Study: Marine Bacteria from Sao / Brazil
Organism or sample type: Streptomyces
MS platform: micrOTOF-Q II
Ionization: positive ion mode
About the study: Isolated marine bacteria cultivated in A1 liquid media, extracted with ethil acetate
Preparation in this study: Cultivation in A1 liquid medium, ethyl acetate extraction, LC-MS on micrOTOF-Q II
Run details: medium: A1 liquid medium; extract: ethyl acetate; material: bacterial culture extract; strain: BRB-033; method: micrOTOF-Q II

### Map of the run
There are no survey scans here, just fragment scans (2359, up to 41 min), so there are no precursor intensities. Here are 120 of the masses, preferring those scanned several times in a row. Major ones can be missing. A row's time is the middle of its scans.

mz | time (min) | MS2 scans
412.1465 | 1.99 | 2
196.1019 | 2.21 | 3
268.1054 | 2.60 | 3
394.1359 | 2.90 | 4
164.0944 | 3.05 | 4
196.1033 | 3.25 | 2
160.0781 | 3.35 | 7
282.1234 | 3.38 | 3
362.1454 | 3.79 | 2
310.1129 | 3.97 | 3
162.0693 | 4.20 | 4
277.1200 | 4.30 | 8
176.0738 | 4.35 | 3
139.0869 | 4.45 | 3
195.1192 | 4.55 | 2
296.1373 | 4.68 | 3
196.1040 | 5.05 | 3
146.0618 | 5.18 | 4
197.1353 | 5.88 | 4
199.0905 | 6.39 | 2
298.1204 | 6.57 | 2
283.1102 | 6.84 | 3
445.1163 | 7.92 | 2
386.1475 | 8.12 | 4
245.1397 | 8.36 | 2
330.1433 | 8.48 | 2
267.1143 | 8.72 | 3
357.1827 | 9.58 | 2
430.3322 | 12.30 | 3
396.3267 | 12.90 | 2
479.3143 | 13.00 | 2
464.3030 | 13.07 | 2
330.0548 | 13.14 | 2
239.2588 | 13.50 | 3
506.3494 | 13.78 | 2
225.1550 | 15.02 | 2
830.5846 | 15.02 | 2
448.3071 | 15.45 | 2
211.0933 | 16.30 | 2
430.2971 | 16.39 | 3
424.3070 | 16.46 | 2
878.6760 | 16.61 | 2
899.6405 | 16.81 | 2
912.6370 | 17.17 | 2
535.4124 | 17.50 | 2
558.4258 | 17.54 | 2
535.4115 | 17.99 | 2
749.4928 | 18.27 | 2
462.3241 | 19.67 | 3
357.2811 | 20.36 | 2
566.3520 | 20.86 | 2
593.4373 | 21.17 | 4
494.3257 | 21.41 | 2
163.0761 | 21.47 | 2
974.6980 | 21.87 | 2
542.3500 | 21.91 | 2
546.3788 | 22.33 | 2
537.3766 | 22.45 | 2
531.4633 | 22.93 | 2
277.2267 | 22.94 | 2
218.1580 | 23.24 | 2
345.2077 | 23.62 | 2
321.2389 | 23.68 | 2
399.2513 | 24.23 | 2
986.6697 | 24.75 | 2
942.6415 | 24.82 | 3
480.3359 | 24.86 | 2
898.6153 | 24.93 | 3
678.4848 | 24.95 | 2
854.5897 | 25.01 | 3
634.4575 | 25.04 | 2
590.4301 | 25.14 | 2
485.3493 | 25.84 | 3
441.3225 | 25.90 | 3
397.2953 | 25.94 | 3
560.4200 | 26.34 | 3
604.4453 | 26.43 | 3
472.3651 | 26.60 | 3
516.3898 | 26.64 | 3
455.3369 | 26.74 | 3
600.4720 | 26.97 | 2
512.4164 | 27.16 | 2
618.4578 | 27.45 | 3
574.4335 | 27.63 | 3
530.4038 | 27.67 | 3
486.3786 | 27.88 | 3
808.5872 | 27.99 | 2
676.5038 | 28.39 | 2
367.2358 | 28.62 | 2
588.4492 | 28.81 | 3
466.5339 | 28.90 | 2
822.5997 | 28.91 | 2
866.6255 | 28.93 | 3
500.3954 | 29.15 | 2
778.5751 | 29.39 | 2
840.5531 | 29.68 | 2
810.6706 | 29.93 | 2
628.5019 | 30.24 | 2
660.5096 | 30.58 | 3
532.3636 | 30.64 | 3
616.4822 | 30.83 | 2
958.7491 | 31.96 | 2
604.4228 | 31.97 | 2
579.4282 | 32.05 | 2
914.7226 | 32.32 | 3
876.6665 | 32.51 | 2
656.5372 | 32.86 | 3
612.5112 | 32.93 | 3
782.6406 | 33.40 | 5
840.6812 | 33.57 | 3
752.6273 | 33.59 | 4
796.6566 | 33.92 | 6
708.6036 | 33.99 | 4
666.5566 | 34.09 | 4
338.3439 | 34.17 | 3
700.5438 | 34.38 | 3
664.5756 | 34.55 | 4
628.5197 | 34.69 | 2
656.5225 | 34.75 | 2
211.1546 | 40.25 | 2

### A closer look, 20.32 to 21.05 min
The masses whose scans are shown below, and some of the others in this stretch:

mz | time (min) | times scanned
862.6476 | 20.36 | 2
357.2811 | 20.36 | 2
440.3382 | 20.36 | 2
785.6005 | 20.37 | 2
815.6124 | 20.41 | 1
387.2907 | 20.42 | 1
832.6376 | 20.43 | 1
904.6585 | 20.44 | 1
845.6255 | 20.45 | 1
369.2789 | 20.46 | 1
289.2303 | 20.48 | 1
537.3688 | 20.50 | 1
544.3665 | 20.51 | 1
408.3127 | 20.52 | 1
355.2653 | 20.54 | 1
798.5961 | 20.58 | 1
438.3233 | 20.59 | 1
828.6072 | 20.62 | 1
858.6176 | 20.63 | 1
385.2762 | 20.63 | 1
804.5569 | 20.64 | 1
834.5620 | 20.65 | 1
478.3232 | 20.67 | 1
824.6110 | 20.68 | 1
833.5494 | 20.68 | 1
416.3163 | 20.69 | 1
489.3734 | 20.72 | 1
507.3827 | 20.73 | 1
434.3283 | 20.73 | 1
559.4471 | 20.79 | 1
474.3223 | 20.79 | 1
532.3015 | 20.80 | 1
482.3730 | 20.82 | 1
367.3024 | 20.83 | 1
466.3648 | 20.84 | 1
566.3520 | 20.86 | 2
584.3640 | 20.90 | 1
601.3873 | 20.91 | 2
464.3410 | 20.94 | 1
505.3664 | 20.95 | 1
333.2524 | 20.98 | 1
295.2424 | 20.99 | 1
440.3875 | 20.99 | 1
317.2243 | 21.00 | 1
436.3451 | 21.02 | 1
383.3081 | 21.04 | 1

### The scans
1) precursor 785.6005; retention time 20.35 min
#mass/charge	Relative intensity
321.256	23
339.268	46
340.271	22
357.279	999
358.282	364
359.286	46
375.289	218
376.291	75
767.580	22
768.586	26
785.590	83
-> Ion formula C48H81O8+; adduct and structure open. Estimated probability 1.00. Class: Steroids and steroid derivatives.
Peaks:
785.590 C48H81O8+ (precursor)
375.289 C24H39O3+
357.279 C24H37O2+
339.268 C24H35O+

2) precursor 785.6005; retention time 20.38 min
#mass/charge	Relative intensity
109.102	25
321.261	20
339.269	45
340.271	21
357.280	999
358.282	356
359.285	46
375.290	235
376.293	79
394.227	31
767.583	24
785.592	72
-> Ion formula C48H81O8+; adduct and structure open. Estimated probability 1.00.
Peaks:
785.592 C48H81O8+ (precursor)
375.290 C24H39O3+
357.280 C24H37O2+
339.269 C24H35O+

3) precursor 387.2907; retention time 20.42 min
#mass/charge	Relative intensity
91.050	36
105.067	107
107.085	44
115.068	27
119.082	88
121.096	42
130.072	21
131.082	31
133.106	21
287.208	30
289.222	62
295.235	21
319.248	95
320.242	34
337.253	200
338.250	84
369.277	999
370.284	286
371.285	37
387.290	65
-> Best ion formula, uncertain: C25H39O3+. This spectrum alone may not be enough to confirm it. Estimated probability 0.54.
Peaks:
387.290 C25H39O3+ (precursor)
369.277 C25H37O2+
337.253 C24H33O+
107.085 C8H11+
Chance of each structure for C25H42O5 [M+H-2H2O]+:
0.11 Cholic Acid, Methyl Ester, COC(=O)CCC(C)C1CCC2C3C(O)CC4CC(O)CCC4(C)C3CC(O)C12C
0.89 not listed

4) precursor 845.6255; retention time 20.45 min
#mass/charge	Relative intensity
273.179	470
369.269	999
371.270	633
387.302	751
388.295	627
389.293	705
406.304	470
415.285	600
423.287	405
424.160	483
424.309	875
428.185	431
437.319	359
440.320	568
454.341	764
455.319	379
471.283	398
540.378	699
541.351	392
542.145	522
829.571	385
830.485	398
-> Best ion formula, uncertain: C50H85O10+. A better scan would help confirm this. Estimated probability 0.69.
Peaks:
829.571 C49H81O10+
541.351 C33H49O6+
455.319 C22H47O9+
423.287 C28H39O3+
415.285 C26H39O4+
387.302 C29H39+
371.270 C28H35+

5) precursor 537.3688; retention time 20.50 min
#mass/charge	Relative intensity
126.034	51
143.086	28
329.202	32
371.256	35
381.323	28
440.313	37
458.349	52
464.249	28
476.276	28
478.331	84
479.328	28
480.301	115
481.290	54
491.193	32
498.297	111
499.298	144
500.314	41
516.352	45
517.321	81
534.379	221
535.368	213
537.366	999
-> Not annotated.

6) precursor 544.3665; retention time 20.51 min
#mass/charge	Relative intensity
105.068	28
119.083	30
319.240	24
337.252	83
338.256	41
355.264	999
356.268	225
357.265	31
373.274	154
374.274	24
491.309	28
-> Likely formula C32H46O6 ([M+NH4]+, ion C32H50NO6+). Estimated probability 0.76. Class: Steroids and steroid derivatives.
Peaks:
373.274 C24H37O3+
355.264 C24H35O2+
337.252 C24H33O+

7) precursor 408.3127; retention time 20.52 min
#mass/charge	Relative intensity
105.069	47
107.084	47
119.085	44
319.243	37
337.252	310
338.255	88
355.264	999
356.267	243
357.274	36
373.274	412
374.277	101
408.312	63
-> Ion formula C24H42NO4+; adduct and structure open. Estimated probability 1.00. Class: Steroids and steroid derivatives.
Peaks:
408.312 C24H42NO4+ (precursor)
373.274 C24H37O3+
355.264 C24H35O2+
337.252 C24H33O+
119.085 C9H11+
107.084 C8H11+
105.069 C8H9+

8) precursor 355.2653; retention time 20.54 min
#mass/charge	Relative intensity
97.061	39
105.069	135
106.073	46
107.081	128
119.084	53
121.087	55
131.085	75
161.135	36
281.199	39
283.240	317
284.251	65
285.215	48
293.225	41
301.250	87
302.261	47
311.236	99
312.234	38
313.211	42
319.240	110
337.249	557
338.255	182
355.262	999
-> Ion formula C24H35O2+; adduct and structure open. May be an in-source fragment. Estimated probability 0.95.
Peaks:
355.262 C24H35O2+ (precursor)
337.249 C24H33O+
319.240 C24H31+
313.211 C21H29O2+
311.236 C22H31O+
301.250 C21H33O+
293.225 C22H29+
283.240 C21H31+
131.085 C10H11+
119.084 C9H11+
105.069 C8H9+

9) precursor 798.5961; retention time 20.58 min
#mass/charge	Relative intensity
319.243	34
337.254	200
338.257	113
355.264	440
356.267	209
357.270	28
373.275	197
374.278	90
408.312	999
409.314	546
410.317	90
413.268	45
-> Best ion formula, uncertain: C48H80NO8+. This ion alone may not settle the call. Estimated probability 0.55.
Peaks:
413.268 C26H37O4+
409.314 C21H45O7+
408.312 C24H42NO4+
355.264 C24H35O2+

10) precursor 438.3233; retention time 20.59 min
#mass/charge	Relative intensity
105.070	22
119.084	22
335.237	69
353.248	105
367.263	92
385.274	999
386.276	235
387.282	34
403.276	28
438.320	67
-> Ion formula C25H44NO5+; adduct and structure open. Estimated probability 1.00. Class: Steroids and steroid derivatives.
Peaks:
438.320 C25H44NO5+ (precursor)
385.274 C25H37O3+
367.263 C25H35O2+
353.248 C24H33O2+
335.237 C24H31O+

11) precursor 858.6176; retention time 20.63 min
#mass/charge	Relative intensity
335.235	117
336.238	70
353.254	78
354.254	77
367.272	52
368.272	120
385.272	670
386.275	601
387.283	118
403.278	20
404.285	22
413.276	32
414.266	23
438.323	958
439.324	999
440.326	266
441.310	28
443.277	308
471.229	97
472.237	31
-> Likely formula C25H40O5 ([2M+NH4]+, ion C50H84NO10+). This ion alone may not settle the call. Estimated probability 0.80.
Peaks:
471.229 C34H31O2+
443.277 C27H39O5+
439.324 C22H47O8+
438.323 C25H44NO5+
387.283 C25H39O3+
385.272 C25H37O3+
353.254 C17H37O7+
336.238 C16H34NO6+
335.235 C24H31O+

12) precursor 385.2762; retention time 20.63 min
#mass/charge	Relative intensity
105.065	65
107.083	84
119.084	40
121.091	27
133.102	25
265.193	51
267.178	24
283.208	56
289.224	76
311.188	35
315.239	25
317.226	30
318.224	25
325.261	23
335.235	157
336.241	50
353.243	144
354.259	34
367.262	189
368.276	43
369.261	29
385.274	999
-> Elutes with scan 11, and the two masses fit one molecule, C25H40O5, as [2M+NH4]+ there and [M+H-2H2O]+ here. So this ion is probably C25H37O3+.
Peaks:
385.274 C25H37O3+ (precursor)
367.262 C25H35O2+
353.243 C24H33O2+
335.235 C24H31O+
317.226 C24H29+
265.193 C20H25+
133.102 C10H13+
119.084 C9H11+
107.083 C8H11+

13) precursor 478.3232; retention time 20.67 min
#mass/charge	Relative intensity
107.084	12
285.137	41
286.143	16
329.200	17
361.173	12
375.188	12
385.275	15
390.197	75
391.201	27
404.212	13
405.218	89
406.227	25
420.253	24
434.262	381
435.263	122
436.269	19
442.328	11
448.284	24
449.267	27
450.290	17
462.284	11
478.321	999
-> Best ion formula, uncertain: C33H40N3+.

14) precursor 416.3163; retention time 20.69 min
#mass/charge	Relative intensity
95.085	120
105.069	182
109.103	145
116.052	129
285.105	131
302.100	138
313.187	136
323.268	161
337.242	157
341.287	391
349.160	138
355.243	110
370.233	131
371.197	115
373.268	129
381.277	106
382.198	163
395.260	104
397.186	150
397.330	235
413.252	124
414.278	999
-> Best ion formula, uncertain: C26H42NO3+. Much of the strong signal is not assigned to this ion.

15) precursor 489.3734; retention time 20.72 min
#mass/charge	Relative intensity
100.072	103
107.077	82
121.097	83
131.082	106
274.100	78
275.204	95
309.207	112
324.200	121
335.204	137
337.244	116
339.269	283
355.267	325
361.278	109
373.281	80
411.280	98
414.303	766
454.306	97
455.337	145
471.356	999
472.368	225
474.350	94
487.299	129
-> Precursor loses H2O to 471.356. Candidate ion formulas, none certain: C26H53N2O4S+ 0.11.

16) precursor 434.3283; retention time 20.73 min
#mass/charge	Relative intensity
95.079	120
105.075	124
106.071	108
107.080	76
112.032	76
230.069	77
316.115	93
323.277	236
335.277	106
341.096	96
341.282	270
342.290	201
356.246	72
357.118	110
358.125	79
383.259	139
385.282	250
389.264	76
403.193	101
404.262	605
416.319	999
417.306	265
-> Best ion formula, uncertain: C26H44NO4+.

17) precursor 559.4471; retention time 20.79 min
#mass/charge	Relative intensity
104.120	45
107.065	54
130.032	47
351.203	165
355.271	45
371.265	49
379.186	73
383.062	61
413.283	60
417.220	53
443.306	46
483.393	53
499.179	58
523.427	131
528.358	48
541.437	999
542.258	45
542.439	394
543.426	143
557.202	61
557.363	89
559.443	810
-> Candidate ion formulas, none certain: C34H59N2O4+ 0.71. Top candidate: [M+H]+ of C34H58N2O4. If C34H59N2O4+: assigned product ions: 541.437 C34H57N2O3+, 523.427 C34H55N2O2+, 483.393 C31H51N2O2+, 371.265 C23H35N2O2+, 355.271 C23H35N2O+.

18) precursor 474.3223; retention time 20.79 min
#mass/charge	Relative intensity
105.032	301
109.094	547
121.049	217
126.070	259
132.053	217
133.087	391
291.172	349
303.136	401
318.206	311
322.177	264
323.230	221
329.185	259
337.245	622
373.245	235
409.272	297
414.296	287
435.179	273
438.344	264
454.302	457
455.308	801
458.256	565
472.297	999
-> Precursor loses HCl to 438.344, C2H4O2 to 414.296.

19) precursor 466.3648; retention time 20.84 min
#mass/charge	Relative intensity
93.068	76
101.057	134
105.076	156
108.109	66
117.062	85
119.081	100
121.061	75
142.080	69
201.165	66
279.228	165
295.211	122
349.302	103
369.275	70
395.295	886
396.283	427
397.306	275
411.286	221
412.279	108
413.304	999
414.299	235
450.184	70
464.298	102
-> Candidate ion formulas, none certain: C26H48N3O4+ 0.20.

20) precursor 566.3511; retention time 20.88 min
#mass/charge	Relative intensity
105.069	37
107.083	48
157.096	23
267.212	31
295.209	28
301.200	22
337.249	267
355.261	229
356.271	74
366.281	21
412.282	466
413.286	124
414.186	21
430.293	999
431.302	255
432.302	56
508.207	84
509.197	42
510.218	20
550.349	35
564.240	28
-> Candidate ion formulas, none certain: C34H48NO6+ 0.30.

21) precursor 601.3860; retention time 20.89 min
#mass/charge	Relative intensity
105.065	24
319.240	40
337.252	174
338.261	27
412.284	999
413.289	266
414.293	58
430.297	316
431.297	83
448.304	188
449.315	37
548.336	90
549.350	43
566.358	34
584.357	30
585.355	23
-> Likely formula C34H49NO7 ([M+NH4]+, ion C34H53N2O7+). Estimated probability 0.96. Class: Steroids and steroid derivatives.
Peaks:
549.350 C30H49N2O7+
548.336 C34H46NO5+
448.304 C26H42NO5+
430.297 C26H40NO4+
412.284 C26H38NO3+
337.252 C24H33O+
Chance of each structure for C34H49NO7 [M+NH4]+:
0.09 CC(CCC(=O)NCC(=O)O)C1CCC2C3C(O)CC4CC(OC(=O)Cc5ccccc5)CCC4(C)C3CC(O)C12C (in silico)
0.05 CC(CCC(=O)NCC(=O)O)C1CCC2C3C(O)CC4CC(O)CCC4(C)C3CC(OC(=O)Cc3ccccc3)C12C (in silico)
0.86 not listed

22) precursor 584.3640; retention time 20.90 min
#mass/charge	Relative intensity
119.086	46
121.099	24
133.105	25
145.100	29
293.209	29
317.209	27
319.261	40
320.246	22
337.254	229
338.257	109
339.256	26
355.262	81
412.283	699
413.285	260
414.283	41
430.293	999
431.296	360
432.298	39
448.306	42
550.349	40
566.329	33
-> Comes out with scan 21, and the two masses fit one molecule, C34H49NO7, as [M+NH4]+ there and [M+H]+ here. The ion is then C34H50NO7+.
Peaks:
448.306 C26H42NO5+
430.293 C26H40NO4+
414.283 C22H40NO6+
412.283 C26H38NO3+
355.262 C24H35O2+
119.086 C9H11+

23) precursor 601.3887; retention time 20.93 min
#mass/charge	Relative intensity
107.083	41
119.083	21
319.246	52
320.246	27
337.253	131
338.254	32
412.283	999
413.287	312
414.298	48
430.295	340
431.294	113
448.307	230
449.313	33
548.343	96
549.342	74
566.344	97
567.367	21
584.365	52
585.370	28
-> Likely formula C34H49NO7 ([M+NH4]+, ion C34H53N2O7+). Estimated probability 0.96. Class: Steroids and steroid derivatives.
Peaks:
566.344 C34H48NO6+
431.294 C23H43O7+
430.295 C26H40NO4+
414.298 C26H40NO3+
412.283 C26H38NO3+
337.253 C24H33O+
319.246 C17H35O5+
107.083 C8H11+
Chance of each structure for C34H49NO7 [M+NH4]+:
0.09 CC(CCC(=O)NCC(=O)O)C1CCC2C3C(O)CC4CC(OC(=O)Cc5ccccc5)CCC4(C)C3CC(O)C12C (in silico)
0.05 CC(CCC(=O)NCC(=O)O)C1CCC2C3C(O)CC4CC(O)CCC4(C)C3CC(OC(=O)Cc3ccccc3)C12C (in silico)
0.86 not listed

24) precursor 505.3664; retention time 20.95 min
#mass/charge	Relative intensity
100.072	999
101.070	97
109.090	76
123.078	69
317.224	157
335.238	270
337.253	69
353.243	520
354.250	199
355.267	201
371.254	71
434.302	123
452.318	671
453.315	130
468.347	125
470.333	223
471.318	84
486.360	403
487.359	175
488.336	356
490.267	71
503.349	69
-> Precursor loses NH3 to 488.336. Fragments with one fitting formula: 101.070 C4H9N2O+.

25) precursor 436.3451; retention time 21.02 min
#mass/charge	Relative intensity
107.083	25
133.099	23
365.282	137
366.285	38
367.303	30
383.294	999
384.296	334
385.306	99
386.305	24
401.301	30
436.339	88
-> Likely formula C26H42O4 ([M+NH4]+, ion C26H46NO4+). Estimated probability 0.72.
Peaks:
436.339 C26H46NO4+ (precursor)
383.294 C26H39O2+
365.282 C26H37O+

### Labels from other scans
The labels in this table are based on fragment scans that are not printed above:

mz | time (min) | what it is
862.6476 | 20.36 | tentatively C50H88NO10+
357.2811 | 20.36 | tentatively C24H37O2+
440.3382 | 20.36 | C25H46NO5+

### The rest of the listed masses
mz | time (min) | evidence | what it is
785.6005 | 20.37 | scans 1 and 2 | C48H81O8+
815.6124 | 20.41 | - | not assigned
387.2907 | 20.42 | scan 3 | tentatively C25H39O3+
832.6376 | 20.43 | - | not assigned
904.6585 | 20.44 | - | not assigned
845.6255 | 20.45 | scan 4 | tentatively C50H85O10+
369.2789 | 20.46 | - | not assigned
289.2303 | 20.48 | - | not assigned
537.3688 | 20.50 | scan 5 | not assigned
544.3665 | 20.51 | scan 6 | probably C32H46O6 [M+NH4]+
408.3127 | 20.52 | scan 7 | C24H42NO4+
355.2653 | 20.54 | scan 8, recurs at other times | probably C24H35O2+ (perhaps background, or a peak's tail)
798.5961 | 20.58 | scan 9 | tentatively C48H80NO8+
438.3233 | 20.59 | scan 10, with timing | probably [M+NH4]+ of the molecule that gives 858.6176 (C25H40O5)
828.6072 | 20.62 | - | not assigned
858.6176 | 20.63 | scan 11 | probably C25H40O5 [2M+NH4]+
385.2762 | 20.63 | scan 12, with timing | probably [M+H-2H2O]+ of the molecule that gives 858.6176 (C25H40O5)
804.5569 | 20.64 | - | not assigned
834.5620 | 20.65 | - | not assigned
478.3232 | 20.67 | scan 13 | tentatively C33H40N3+
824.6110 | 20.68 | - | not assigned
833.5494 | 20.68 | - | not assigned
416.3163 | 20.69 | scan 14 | tentatively C26H42NO3+ (the spectrum may be mixed)
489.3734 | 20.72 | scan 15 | not assigned
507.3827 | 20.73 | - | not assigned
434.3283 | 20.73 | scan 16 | tentatively C26H44NO4+
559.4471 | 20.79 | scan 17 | not assigned
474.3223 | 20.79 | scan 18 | not assigned
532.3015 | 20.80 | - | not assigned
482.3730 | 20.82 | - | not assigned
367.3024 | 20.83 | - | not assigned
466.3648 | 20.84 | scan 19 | not assigned
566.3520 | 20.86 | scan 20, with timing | probably [M+H-H2O]+ of the molecule that gives 601.3873 (C34H49NO7)
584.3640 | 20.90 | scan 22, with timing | probably [M+H]+ of the molecule that gives 601.3873 (C34H49NO7)
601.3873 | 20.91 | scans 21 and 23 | probably C34H49NO7 [M+NH4]+
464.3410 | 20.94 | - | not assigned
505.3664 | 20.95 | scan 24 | not assigned
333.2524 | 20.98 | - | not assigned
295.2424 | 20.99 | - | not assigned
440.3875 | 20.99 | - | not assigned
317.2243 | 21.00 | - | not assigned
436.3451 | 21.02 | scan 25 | probably C26H42O4 [M+NH4]+
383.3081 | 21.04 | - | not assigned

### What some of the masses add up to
- At 20.63 min, 3 masses probably come from one molecule, C25H40O5: 858.6176 [2M+NH4]+, 438.3233 [M+NH4]+ and 385.2762 [M+H-2H2O]+.
- At 20.91 min, 3 masses probably come from one molecule, C34H49NO7: 601.3873 [M+NH4]+, 584.3640 [M+H]+ and 566.3520 [M+H-H2O]+.